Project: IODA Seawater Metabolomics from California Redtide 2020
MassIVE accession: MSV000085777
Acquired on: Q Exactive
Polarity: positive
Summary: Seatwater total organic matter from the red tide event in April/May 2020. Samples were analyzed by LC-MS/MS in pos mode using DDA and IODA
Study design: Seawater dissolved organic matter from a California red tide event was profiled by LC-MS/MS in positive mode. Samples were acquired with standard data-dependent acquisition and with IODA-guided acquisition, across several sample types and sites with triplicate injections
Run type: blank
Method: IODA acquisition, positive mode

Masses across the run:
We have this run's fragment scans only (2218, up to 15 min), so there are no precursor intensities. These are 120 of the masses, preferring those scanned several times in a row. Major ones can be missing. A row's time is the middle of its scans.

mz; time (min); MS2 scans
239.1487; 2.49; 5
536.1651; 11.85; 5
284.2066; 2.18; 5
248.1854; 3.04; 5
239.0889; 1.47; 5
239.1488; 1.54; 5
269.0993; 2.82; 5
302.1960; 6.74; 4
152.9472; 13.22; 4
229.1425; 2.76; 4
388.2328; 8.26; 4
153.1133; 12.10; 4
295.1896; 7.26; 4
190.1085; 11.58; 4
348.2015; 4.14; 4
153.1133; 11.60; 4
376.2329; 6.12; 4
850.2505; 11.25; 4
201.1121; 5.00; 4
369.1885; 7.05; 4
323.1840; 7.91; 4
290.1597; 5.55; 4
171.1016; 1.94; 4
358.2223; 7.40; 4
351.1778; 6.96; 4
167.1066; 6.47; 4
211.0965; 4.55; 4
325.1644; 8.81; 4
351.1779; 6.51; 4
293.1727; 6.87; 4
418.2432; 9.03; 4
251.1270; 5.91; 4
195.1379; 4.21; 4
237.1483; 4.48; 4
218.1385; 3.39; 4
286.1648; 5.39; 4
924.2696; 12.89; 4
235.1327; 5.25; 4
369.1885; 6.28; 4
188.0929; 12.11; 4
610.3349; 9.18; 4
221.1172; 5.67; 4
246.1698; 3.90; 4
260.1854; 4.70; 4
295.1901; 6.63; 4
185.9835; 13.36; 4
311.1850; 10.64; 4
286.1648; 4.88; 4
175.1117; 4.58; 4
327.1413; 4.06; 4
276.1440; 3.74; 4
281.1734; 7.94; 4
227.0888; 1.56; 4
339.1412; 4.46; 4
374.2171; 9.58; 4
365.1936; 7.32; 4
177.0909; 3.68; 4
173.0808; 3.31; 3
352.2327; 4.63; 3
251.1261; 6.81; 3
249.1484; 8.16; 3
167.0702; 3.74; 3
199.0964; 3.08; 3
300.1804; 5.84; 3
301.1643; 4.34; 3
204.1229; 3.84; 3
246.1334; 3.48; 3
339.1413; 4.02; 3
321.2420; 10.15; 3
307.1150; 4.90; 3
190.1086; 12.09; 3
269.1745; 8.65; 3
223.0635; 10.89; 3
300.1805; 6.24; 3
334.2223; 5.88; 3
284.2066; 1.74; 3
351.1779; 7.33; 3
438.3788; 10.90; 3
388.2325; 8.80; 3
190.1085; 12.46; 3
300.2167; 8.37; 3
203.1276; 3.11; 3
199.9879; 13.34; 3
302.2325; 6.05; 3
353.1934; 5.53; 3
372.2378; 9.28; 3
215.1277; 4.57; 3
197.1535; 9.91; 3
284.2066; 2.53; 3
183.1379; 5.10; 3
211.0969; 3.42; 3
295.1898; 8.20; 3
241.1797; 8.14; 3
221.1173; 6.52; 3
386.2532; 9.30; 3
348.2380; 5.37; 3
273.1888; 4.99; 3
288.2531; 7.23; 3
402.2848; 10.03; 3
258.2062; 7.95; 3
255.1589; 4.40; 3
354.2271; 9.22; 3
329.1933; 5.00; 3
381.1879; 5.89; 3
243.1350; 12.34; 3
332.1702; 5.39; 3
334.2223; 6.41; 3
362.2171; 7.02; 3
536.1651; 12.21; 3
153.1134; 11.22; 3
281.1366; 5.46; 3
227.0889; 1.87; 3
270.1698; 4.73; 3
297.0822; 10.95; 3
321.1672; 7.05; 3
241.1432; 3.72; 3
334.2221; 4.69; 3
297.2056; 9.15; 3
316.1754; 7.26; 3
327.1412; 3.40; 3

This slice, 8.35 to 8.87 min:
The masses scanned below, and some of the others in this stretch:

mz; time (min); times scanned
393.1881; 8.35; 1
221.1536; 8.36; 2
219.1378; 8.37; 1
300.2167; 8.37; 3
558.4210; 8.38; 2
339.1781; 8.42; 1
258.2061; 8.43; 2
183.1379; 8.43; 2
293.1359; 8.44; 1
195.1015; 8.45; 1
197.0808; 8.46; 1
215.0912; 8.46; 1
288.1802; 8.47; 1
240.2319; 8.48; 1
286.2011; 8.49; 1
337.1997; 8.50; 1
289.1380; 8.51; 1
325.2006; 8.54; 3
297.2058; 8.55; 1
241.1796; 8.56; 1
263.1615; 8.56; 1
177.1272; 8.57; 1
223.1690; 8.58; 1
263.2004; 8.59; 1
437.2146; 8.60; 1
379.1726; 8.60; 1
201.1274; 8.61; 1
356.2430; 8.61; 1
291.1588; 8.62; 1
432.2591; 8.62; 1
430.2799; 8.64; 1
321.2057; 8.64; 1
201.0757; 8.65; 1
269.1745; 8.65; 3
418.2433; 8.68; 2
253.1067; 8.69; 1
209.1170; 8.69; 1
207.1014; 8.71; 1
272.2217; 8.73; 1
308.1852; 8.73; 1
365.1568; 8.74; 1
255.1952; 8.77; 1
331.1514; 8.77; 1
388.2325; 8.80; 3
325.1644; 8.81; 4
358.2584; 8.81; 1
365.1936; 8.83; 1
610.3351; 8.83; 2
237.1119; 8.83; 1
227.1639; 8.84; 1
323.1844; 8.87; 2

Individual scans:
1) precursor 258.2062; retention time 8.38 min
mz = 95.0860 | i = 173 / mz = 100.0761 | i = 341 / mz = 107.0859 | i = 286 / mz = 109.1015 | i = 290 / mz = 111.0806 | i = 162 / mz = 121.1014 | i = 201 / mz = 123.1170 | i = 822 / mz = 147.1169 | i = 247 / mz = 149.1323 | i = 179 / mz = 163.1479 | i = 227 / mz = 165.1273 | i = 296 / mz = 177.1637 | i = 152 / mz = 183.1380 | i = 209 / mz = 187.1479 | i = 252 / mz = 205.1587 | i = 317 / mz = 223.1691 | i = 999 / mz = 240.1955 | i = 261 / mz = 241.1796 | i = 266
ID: Ion formula C14H28NO3+; adduct and structure open.
Peak assignments:
  95.0860 C7H11+ loss of C7H17NO3
  107.0859 C8H11+
  109.1015 C8H13+ loss of C6H15NO3
  111.0806 C7H11O+ loss of C7H17NO2
  123.1170 C9H15+ loss of C5H13NO3
  147.1169 C11H15+
  149.1323 C11H17+
  163.1479 C12H19+
  165.1273 C11H17O+
  177.1637 C13H21+
  183.1380 C11H19O2+ loss of C3H9NO
  187.1479 C14H19+
  205.1587 C14H21O+ loss of 2 H2O + NH3
  223.1691 C14H23O2+ loss of H2O + NH3
  240.1955 C14H26NO2+ loss of H2O
  241.1796 C14H25O3+ loss of NH3

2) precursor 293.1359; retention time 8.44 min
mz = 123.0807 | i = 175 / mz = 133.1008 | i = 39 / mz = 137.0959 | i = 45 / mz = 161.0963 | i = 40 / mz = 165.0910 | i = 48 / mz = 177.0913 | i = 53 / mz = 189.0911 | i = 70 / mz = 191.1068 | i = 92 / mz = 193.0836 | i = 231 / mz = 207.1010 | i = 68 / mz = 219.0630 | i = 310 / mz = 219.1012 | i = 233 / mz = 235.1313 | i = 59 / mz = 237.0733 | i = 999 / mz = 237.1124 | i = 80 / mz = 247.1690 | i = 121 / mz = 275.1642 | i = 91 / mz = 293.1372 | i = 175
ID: Ion formula C14H22NaO5+; adduct and structure open. Another ion of the same compound would help confirm this.
Peak assignments:
  161.0963 C11H13O+
  165.0910 C10H13O2+ loss of C4H9NaO3
  177.0913 C11H13O2+
  189.0911 C12H13O2+
  191.1068 C12H15O2+
  193.0836 C9H14NaO3+ loss of C5H8O2
  219.0630 C10H12NaO4+ loss of C4H10O
  219.1012 C13H15O3+
  235.1313 C12H20NaO3+ loss of C2H2O2
  237.0733 C10H14NaO5+ loss of C4H8
  237.1124 C13H17O4+
  293.1372 C14H22NaO5+ (precursor)

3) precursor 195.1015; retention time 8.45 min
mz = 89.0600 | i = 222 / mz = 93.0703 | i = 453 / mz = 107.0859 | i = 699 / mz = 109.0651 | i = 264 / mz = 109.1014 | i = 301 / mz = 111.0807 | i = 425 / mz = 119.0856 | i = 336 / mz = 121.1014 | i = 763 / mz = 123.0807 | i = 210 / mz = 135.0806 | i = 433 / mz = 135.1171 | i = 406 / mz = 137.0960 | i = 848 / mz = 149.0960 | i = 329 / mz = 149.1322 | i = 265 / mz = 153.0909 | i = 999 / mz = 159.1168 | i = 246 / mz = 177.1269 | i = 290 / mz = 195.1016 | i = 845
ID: Ion formula C11H15O3+; adduct and structure open.
Peak assignments:
  93.0703 C7H9+ loss of C4H6O3
  107.0859 C8H11+ loss of C3H4O3
  109.0651 C7H9O+ loss of C4H6O2
  109.1014 C8H13+ loss of C3H2O3
  111.0807 C7H11O+ loss of C4H4O2
  119.0856 C9H11+ loss of C2H4O3
  135.0806 C9H11O+ loss of C2H4O2
  149.0960 C10H13O+ loss of CH2O2
  153.0909 C9H13O2+ loss of C2H2O
  195.1016 C11H15O3+ (precursor)

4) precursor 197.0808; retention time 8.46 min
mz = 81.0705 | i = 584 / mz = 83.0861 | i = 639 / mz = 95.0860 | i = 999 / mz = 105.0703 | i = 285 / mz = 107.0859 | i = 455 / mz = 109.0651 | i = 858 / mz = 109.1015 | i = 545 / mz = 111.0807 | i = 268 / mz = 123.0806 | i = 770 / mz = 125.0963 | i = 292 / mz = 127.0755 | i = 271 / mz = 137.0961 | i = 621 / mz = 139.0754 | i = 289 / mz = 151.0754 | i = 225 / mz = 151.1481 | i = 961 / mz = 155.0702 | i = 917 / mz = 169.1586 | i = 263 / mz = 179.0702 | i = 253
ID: Ion formula C10H13O4+; adduct and structure open.
Peak assignments:
  81.0705 C6H9+ loss of C4H4O4
  83.0861 C6H11+ loss of C4H2O4
  95.0860 C7H11+ loss of C3H2O4
  105.0703 C8H9+ loss of C2H4O4
  107.0859 C8H11+ loss of C2H2O4
  109.0651 C7H9O+ loss of C3H4O3
  109.1015 C8H13+ loss of C2O4
  111.0807 C7H11O+ loss of C3H2O3
  125.0963 C8H13O+ loss of C2O3
  127.0755 C7H11O2+ loss of C3H2O2
  151.0754 C9H11O2+ loss of CH2O2
  155.0702 C8H11O3+ loss of C2H2O
  179.0702 C10H11O3+ loss of H2O

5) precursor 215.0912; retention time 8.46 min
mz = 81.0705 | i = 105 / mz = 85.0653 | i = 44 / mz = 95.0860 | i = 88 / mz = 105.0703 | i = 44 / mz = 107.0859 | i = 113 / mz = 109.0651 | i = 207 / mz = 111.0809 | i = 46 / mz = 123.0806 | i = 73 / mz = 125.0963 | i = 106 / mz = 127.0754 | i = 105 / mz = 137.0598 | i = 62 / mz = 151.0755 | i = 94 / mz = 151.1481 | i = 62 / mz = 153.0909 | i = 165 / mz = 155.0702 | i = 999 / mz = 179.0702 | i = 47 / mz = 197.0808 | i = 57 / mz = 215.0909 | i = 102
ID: Ion formula C10H15O5+; adduct and structure open.
Peak assignments:
  81.0705 C6H9+ loss of C4H6O5
  85.0653 C5H9O+ loss of C5H6O4
  95.0860 C7H11+ loss of C3H4O5
  105.0703 C8H9+ loss of C2H6O5
  107.0859 C8H11+ loss of C2H4O5
  109.0651 C7H9O+ loss of C3H6O4
  111.0809 C7H11O+ loss of C3H4O4
  125.0963 C8H13O+ loss of C2H2O4
  127.0754 C7H11O2+ loss of C3H4O3
  137.0598 C8H9O2+ loss of C2H6O3
  151.0755 C9H11O2+ loss of CH2O2 + H2O
  153.0909 C9H13O2+ loss of CH2O3
  155.0702 C8H11O3+ loss of C2H4O2
  179.0702 C10H11O3+ loss of 2 H2O
  197.0808 C10H13O4+ loss of H2O
  215.0909 C10H15O5+ (precursor)

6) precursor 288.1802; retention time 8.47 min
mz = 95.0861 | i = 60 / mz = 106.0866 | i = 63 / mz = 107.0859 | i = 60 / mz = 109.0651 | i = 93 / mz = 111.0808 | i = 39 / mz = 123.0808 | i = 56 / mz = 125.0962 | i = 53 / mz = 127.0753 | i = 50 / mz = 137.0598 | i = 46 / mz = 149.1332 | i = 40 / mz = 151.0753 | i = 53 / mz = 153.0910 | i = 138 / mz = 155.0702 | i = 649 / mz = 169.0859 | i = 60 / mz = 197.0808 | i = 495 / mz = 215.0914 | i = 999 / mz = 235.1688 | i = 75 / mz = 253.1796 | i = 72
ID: Ion C14H26NO5+, likely [M+NH4]+ of C14H22O5; structure open.
Peak assignments:
  95.0861 C7H11+ loss of C7H15NO5
  107.0859 C8H11+ loss of C6H15NO5
  109.0651 C7H9O+ loss of C7H17NO4
  125.0962 C8H13O+ loss of C6H13NO4
  127.0753 C7H11O2+ loss of C7H15NO3
  137.0598 C8H9O2+
  151.0753 C9H11O2+
  153.0910 C9H13O2+ loss of C5H13NO3
  155.0702 C8H11O3+ loss of C6H15NO2
  169.0859 C9H13O3+ loss of C5H13NO2
  215.0914 C10H15O5+ loss of C4H11N

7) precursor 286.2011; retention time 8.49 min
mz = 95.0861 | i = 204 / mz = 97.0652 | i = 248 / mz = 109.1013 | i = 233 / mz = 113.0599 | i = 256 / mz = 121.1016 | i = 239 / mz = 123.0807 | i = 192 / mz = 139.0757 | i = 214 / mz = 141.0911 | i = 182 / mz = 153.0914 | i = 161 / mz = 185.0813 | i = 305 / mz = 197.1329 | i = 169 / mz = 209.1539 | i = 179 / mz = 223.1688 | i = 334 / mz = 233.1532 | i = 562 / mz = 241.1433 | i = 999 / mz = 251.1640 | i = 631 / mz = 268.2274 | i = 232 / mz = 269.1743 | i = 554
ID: Ion formula C15H28NO4+; adduct and structure open.
Peak assignments:
  95.0861 C7H11+ loss of C8H17NO4
  97.0652 C6H9O+ loss of C9H19NO3
  109.1013 C8H13+ loss of C7H15NO4
  113.0599 C6H9O2+ loss of C9H19NO2
  141.0911 C8H13O2+ loss of C7H15NO2
  153.0914 C9H13O2+ loss of C6H15NO2
  185.0813 C9H13O4+ loss of C6H15N
  197.1329 C15H17+
  209.1539 C13H21O2+ loss of C2H7NO2
  233.1532 C15H21O2+ loss of 2 H2O + NH3
  241.1433 C13H21O4+ loss of C2H7N
  251.1640 C15H23O3+ loss of H2O + NH3
  269.1743 C15H25O4+ loss of NH3

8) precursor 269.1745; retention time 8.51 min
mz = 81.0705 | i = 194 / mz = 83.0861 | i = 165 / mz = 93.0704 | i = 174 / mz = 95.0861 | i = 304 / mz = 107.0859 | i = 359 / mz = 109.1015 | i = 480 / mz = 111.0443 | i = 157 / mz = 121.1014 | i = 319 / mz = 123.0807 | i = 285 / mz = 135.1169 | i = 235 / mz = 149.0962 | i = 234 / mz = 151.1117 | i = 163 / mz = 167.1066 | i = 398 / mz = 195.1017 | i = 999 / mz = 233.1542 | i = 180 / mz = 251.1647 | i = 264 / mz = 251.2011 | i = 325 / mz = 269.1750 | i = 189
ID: Ion formula C15H25O4+; adduct and structure open.
Peak assignments:
  81.0705 C6H9+ loss of C9H16O4
  83.0861 C6H11+ loss of C9H14O4
  93.0704 C7H9+ loss of C8H16O4
  95.0861 C7H11+ loss of C8H14O4
  107.0859 C8H11+ loss of C7H14O4
  109.1015 C8H13+ loss of C7H12O4
  111.0443 C6H7O2+ loss of C9H18O2
  135.1169 C10H15+ loss of C5H10O4
  149.0962 C10H13O+ loss of C5H12O3
  151.1117 C10H15O+ loss of C5H10O3
  167.1066 C10H15O2+ loss of C5H10O2
  195.1017 C11H15O3+ loss of C4H10O
  233.1542 C15H21O2+ loss of 2 H2O
  251.1647 C15H23O3+ loss of H2O
  269.1750 C15H25O4+ (precursor)

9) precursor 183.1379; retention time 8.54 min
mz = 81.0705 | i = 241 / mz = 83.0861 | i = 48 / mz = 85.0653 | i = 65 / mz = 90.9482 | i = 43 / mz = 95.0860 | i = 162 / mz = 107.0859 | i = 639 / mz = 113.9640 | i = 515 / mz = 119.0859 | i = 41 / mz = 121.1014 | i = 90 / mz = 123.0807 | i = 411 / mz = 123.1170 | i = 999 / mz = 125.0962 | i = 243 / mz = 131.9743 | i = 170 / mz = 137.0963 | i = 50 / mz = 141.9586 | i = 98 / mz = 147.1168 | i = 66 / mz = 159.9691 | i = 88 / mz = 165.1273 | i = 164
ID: Ion formula C11H19O2+; adduct and structure open.
Peak assignments:
  81.0705 C6H9+ loss of C5H10O2
  83.0861 C6H11+ loss of C5H8O2
  85.0653 C5H9O+ loss of C6H10O
  95.0860 C7H11+ loss of C4H8O2
  107.0859 C8H11+ loss of C3H8O2
  119.0859 C9H11+
  123.1170 C9H15+ loss of C2H4O2
  125.0962 C8H13O+ loss of C3H6O
  147.1168 C11H15+ loss of 2 H2O
  165.1273 C11H17O+ loss of H2O

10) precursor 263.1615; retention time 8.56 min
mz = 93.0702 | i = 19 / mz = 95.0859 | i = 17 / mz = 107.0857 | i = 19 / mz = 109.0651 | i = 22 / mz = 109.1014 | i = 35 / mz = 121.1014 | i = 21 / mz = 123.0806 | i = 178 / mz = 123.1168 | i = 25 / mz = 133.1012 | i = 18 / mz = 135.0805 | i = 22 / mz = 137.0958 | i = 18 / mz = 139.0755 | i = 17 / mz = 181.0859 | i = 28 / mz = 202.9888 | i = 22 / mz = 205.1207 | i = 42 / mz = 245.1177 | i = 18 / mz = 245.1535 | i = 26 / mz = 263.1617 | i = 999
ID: Ion C14H24NaO3+, likely [M+Na]+ of C14H24O3; structure open. Another ion of the same compound would help confirm this.
Peak assignments:
  93.0702 C7H9+ loss of C7H15NaO3
  95.0859 C7H11+ loss of C7H13NaO3
  107.0857 C8H11+ loss of C6H13NaO3
  109.0651 C7H9O+ loss of C7H15NaO2
  109.1014 C8H13+ loss of C6H11NaO3
  123.1168 C9H15+ loss of C5H9NaO3
  133.1012 C10H13+
  135.0805 C9H11O+
  205.1207 C11H18NaO2+ loss of C3H6O
  263.1617 C14H24NaO3+ (precursor)

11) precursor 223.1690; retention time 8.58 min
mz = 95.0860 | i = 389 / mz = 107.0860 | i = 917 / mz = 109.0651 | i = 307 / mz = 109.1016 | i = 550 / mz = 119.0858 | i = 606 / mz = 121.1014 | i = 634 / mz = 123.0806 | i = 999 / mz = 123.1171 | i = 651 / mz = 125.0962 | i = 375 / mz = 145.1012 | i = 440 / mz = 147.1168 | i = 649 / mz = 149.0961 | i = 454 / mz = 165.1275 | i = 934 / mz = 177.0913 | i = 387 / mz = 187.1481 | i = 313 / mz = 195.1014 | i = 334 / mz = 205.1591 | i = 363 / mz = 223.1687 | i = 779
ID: Ion formula C14H23O2+; adduct and structure open.
Peak assignments:
  95.0860 C7H11+ loss of C7H12O2
  107.0860 C8H11+ loss of C6H12O2
  109.0651 C7H9O+ loss of C7H14O
  109.1016 C8H13+ loss of C6H10O2
  119.0858 C9H11+ loss of C5H12O2
  123.1171 C9H15+ loss of C5H8O2
  125.0962 C8H13O+ loss of C6H10O
  145.1012 C11H13+
  147.1168 C11H15+ loss of C3H8O2
  149.0961 C10H13O+ loss of C4H10O
  165.1275 C11H17O+ loss of C3H6O
  187.1481 C14H19+ loss of 2 H2O
  205.1591 C14H21O+ loss of H2O
  223.1687 C14H23O2+ (precursor)

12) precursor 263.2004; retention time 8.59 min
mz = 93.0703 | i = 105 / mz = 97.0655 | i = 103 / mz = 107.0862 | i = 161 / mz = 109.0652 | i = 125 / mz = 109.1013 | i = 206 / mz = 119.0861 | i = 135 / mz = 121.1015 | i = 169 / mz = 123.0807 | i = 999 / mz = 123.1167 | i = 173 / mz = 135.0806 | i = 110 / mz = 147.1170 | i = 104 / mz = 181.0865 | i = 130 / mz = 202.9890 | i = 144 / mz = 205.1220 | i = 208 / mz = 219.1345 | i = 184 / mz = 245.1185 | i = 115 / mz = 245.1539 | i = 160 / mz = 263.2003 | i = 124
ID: Ion formula C17H27O2+; adduct and structure open.
Peak assignments:
  93.0703 C7H9+ loss of C10H18O2
  97.0655 C6H9O+ loss of C11H18O
  107.0862 C8H11+ loss of C9H16O2
  109.0652 C7H9O+ loss of C10H18O
  109.1013 C8H13+ loss of C9H14O2
  119.0861 C9H11+ loss of C8H16O2
  123.1167 C9H15+ loss of C8H12O2
  135.0806 C9H11O+ loss of C8H16O
  147.1170 C11H15+ loss of C6H12O2
  205.1220 C13H17O2+ loss of C4H10
  263.2003 C17H27O2+ (precursor)

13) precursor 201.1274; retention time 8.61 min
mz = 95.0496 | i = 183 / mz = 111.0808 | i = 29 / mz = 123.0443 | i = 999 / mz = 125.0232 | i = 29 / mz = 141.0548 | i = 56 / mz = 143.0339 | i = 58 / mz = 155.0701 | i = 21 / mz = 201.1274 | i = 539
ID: Ion formula probably C14H17O+. Some main peaks are unassigned, so the spectrum may be mixed.

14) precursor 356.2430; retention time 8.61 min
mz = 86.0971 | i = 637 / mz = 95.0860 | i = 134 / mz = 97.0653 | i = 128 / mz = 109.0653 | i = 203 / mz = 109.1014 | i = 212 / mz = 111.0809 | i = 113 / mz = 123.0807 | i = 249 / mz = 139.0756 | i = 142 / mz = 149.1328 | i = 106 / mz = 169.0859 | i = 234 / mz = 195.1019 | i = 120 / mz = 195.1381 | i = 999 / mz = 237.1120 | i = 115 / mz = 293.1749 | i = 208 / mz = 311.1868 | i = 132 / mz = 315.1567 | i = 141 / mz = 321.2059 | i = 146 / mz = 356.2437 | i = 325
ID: Ion formula C19H34NO5+; adduct and structure open.
Peak assignments:
  95.0860 C7H11+
  97.0653 C6H9O+
  109.0653 C7H9O+
  109.1014 C8H13+
  111.0809 C7H11O+
  149.1328 C11H17+
  169.0859 C9H13O3+ loss of C10H21NO2
  195.1019 C11H15O3+ loss of C8H19NO2
  195.1381 C12H19O2+ loss of C7H15NO3
  293.1749 C17H25O4+
  311.1868 C17H27O5+ loss of C2H7N
  321.2059 C19H29O4+ loss of H2O + NH3
  356.2437 C19H34NO5+ (precursor)

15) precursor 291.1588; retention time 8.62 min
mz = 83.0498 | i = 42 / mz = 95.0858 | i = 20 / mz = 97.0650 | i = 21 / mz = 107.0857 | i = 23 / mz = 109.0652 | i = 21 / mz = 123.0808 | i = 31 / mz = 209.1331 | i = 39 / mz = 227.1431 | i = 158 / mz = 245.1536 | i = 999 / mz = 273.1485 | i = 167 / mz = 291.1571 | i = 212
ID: Ion C17H23O4+, likely [M+H]+ of C17H22O4; structure open.
Peak assignments:
  83.0498 C5H7O+
  227.1431 C16H19O+ loss of CH2O2 + H2O
  245.1536 C16H21O2+ loss of CH2O2
  273.1485 C17H21O3+ loss of H2O
  291.1571 C17H23O4+ (precursor)

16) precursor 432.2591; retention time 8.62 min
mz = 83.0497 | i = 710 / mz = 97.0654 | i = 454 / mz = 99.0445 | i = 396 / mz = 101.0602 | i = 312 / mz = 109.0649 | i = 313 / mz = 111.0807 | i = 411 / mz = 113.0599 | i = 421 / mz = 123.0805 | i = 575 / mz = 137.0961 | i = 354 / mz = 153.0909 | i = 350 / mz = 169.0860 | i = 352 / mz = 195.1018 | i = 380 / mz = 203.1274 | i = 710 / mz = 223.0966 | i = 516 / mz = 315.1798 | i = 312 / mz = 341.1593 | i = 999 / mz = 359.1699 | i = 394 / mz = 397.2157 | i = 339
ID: Ion C21H38NO8+, likely [M+NH4]+ of C21H34O8; structure open.
Peak assignments:
  83.0497 C5H7O+
  97.0654 C6H9O+
  99.0445 C5H7O2+
  101.0602 C5H9O2+
  109.0649 C7H9O+
  111.0807 C7H11O+
  113.0599 C6H9O2+
  153.0909 C9H13O2+
  169.0860 C9H13O3+
  195.1018 C11H15O3+
  203.1274 C10H19O4+
  223.0966 C12H15O4+
  315.1798 C16H27O6+ loss of C5H11NO2
  359.1699 C17H27O8+ loss of C4H11N

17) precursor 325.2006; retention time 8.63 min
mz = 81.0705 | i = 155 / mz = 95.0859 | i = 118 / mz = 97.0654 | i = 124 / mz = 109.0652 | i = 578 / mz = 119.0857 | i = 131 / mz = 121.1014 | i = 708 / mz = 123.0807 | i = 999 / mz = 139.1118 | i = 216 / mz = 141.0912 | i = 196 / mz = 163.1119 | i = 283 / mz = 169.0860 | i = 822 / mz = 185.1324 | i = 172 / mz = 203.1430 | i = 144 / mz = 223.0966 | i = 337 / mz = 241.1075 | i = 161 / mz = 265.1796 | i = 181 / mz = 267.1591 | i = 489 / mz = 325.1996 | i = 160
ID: Ion formula C18H29O5+; adduct and structure open.
Peak assignments:
  81.0705 C6H9+
  95.0859 C7H11+
  97.0654 C6H9O+
  109.0652 C7H9O+
  119.0857 C9H11+
  139.1118 C9H15O+ loss of C9H14O4
  141.0912 C8H13O2+ loss of C10H16O3
  163.1119 C11H15O+ loss of C7H14O4
  169.0860 C9H13O3+ loss of C9H16O2
  203.1430 C14H19O+ loss of C4H10O4
  223.0966 C12H15O4+ loss of C6H14O
  241.1075 C12H17O5+ loss of C6H12
  265.1796 C16H25O3+ loss of C2H4O2
  267.1591 C15H23O4+ loss of C3H6O
  325.1996 C18H29O5+ (precursor)

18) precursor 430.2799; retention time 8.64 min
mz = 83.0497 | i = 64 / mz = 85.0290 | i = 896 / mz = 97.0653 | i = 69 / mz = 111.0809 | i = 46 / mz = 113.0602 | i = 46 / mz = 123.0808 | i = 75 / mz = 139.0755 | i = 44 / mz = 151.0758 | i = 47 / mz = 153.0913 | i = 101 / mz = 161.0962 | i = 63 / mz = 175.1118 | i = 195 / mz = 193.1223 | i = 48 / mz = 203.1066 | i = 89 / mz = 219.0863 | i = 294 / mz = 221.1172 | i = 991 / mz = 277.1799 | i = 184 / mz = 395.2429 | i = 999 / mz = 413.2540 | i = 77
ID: Ion formula C22H40NO7+; adduct and structure open.
Peak assignments:
  83.0497 C5H7O+
  85.0290 C4H5O2+
  97.0653 C6H9O+
  111.0809 C7H11O+
  113.0602 C6H9O2+
  151.0758 C9H11O2+
  153.0913 C9H13O2+
  161.0962 C11H13O+
  175.1118 C12H15O+
  193.1223 C12H17O2+
  203.1066 C13H15O2+
  219.0863 C9H15O6+
  221.1172 C13H17O3+
  395.2429 C22H35O6+ loss of H2O + NH3
  413.2540 C22H37O7+ loss of NH3

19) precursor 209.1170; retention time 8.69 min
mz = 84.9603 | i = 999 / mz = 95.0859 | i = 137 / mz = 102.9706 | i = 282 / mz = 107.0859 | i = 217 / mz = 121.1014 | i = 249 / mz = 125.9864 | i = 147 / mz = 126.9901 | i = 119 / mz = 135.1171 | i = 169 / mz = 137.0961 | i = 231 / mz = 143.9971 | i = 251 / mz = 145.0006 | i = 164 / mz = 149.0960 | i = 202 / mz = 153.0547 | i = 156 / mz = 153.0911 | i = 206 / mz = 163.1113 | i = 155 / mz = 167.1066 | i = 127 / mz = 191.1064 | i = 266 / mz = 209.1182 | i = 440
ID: Ion formula C12H17O3+; adduct and structure open.
Peak assignments:
  95.0859 C7H11+ loss of C5H6O3
  107.0859 C8H11+ loss of C4H6O3
  135.1171 C10H15+ loss of C2H2O3
  149.0960 C10H13O+ loss of C2H4O2
  153.0547 C8H9O3+ loss of C4H8
  153.0911 C9H13O2+ loss of C3H4O
  163.1113 C11H15O+ loss of CH2O2
  167.1066 C10H15O2+ loss of C2H2O
  191.1064 C12H15O2+ loss of H2O
  209.1182 C12H17O3+ (precursor)

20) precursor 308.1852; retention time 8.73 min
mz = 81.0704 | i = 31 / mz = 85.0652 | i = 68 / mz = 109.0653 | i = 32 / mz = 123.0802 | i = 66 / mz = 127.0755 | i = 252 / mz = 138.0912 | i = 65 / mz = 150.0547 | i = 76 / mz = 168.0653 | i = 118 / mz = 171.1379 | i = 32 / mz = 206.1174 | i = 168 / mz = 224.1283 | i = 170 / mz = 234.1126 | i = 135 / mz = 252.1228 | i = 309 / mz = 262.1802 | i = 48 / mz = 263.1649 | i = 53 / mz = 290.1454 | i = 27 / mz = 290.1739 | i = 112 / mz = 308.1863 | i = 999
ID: Ion C17H26NO4+, likely [M+H]+ of C17H25NO4; structure open.
Peak assignments:
  81.0704 C6H9+
  85.0652 C5H9O+
  109.0653 C7H9O+ loss of C10H17NO3
  127.0755 C7H11O2+ loss of C10H15NO2
  138.0912 C8H12NO+ loss of C9H14O3
  150.0547 C8H8NO2+ loss of C9H18O2
  168.0653 C8H10NO3+ loss of C9H16O
  171.1379 C10H19O2+ loss of C7H7NO2
  206.1174 C12H16NO2+ loss of C5H10O2
  224.1283 C12H18NO3+ loss of C5H8O
  234.1126 C13H16NO3+ loss of C4H10O
  252.1228 C13H18NO4+ loss of C4H8
  262.1802 C16H24NO2+ loss of CH2O2
  263.1649 C16H23O3+ loss of CH3NO
  308.1863 C17H26NO4+ (precursor)

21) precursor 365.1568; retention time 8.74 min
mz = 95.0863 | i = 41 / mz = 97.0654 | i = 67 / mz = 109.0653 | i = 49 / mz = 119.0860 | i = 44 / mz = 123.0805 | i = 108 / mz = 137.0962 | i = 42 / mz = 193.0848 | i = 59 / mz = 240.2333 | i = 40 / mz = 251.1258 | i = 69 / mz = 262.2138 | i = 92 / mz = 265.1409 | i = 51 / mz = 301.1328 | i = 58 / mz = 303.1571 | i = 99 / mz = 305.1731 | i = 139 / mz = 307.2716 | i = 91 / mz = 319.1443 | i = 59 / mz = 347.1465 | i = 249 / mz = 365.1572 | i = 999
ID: Ion C17H26NaO7+, likely [M+Na]+ of C17H26O7; structure open.
Peak assignments:
  95.0863 C7H11+
  97.0654 C6H9O+
  109.0653 C7H9O+
  119.0860 C9H11+
  193.0848 C9H14NaO3+ loss of C8H12O4
  251.1258 C12H20NaO4+ loss of C5H6O3
  265.1409 C13H22NaO4+ loss of C4H4O3
  303.1571 C16H24NaO4+ loss of CH2O3
  347.1465 C17H24NaO6+ loss of H2O
  365.1572 C17H26NaO7+ (precursor)

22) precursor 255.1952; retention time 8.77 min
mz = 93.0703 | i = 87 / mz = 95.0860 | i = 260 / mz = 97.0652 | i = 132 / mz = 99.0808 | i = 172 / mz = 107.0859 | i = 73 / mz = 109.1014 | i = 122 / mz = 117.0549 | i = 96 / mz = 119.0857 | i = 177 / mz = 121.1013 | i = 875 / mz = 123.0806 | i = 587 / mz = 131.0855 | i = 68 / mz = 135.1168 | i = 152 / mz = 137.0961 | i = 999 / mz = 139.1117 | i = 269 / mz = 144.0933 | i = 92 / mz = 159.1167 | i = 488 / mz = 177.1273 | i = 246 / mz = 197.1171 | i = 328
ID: Ion formula C15H27O3+; adduct and structure open.
Peak assignments:
  93.0703 C7H9+ loss of C8H18O3
  95.0860 C7H11+ loss of C8H16O3
  97.0652 C6H9O+ loss of C9H18O2
  99.0808 C6H11O+ loss of C9H16O2
  107.0859 C8H11+ loss of C7H16O3
  109.1014 C8H13+ loss of C7H14O3
  117.0549 C5H9O3+ loss of C10H18
  119.0857 C9H11+
  131.0855 C10H11+
  135.1168 C10H15+ loss of C5H12O3
  139.1117 C9H15O+ loss of C6H12O2
  159.1167 C12H15+
  177.1273 C12H17O+
  197.1171 C11H17O3+ loss of C4H10

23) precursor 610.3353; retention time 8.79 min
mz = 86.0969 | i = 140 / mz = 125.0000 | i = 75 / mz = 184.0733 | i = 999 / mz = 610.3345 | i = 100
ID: A weak lead: PS 22:1;O, C28H52NO11P, [M+H]+. A better scan would help confirm this.
Peak assignments:
  86.0969 C5H12N+
  125.0000 C2H6O4P+
  184.0733 C5H15NO4P+
  610.3345 C28H53NO11P+ (precursor)

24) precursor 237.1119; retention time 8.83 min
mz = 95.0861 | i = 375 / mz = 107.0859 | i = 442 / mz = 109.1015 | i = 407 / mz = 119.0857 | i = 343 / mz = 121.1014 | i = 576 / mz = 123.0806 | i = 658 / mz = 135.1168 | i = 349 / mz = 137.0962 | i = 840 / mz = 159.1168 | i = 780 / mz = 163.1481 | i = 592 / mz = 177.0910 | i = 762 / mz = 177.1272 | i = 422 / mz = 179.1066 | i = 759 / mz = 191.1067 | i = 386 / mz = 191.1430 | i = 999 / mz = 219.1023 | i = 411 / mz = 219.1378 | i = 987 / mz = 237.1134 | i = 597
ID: Ion formula C13H17O4+; adduct and structure open.
Peak assignments:
  95.0861 C7H11+ loss of C6H6O4
  107.0859 C8H11+ loss of C5H6O4
  109.1015 C8H13+ loss of C5H4O4
  119.0857 C9H11+ loss of C4H6O4
  135.1168 C10H15+ loss of C3H2O4
  159.1168 C12H15+ loss of CH2O4
  177.0910 C11H13O2+ loss of C2H4O2
  179.1066 C11H15O2+ loss of C2H2O2
  191.1067 C12H15O2+ loss of CH2O2
  219.1023 C13H15O3+ loss of H2O
  237.1134 C13H17O4+ (precursor)

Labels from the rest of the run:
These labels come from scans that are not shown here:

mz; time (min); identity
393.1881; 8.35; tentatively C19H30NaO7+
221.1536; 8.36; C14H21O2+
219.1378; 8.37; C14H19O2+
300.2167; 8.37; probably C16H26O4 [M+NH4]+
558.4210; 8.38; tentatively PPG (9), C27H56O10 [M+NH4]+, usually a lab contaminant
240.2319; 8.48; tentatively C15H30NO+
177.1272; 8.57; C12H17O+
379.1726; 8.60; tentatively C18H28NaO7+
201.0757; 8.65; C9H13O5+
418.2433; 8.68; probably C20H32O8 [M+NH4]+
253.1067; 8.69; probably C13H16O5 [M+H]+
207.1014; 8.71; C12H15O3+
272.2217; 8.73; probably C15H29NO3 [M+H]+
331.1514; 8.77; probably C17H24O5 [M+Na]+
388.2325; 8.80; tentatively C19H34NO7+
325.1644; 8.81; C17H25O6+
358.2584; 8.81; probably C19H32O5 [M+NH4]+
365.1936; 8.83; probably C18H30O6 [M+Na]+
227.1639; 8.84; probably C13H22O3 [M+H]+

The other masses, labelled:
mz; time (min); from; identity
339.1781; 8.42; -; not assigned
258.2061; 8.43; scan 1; C14H28NO3+
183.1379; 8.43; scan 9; C11H19O2+
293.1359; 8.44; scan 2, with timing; probably [M+Na]+ of the molecule that gives 288.1802 (C14H22O5)
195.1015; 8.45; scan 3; C11H15O3+
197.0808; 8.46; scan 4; C10H13O4+
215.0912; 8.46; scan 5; C10H15O5+
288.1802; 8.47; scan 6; probably C14H22O5 [M+NH4]+
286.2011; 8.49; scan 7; C15H28NO4+
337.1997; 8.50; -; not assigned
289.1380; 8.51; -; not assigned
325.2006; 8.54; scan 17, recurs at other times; C18H29O5+ (perhaps background, or a peak's tail)
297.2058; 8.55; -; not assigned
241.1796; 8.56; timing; probably [M+H]+ of the molecule that gives 263.1615 (C14H24O3)
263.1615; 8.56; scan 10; probably C14H24O3 [M+Na]+
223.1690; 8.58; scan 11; C14H23O2+
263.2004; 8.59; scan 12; C17H27O2+
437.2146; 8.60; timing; probably [M+Na]+ of the molecule that gives 432.2591 (C21H34O8)
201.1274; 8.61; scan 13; tentatively C14H17O+ (the spectrum may be mixed)
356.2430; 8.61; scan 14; C19H34NO5+
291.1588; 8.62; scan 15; probably C17H22O4 [M+H]+
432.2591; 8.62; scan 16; probably C21H34O8 [M+NH4]+
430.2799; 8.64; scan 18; C22H40NO7+
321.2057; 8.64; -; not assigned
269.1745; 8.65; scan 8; C15H25O4+
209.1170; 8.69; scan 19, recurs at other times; C12H17O3+ (perhaps background, or a peak's tail)
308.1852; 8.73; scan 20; probably C17H25NO4 [M+H]+
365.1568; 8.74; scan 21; probably C17H26O7 [M+Na]+
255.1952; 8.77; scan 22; C15H27O3+
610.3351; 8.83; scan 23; tentatively PS 22:1;O, C28H52NO11P [M+H]+
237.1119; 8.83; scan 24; C13H17O4+
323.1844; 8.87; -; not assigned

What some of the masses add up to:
- At 8.47 min, 2 masses probably come from one molecule, C14H22O5: 288.1802 [M+NH4]+ and 293.1359 [M+Na]+.
- At 8.56 min, 2 masses probably come from one molecule, C14H24O3: 263.1615 [M+Na]+ and 241.1796 [M+H]+.
- At 8.62 min, 2 masses probably come from one molecule, C21H34O8: 432.2591 [M+NH4]+ and 437.2146 [M+Na]+.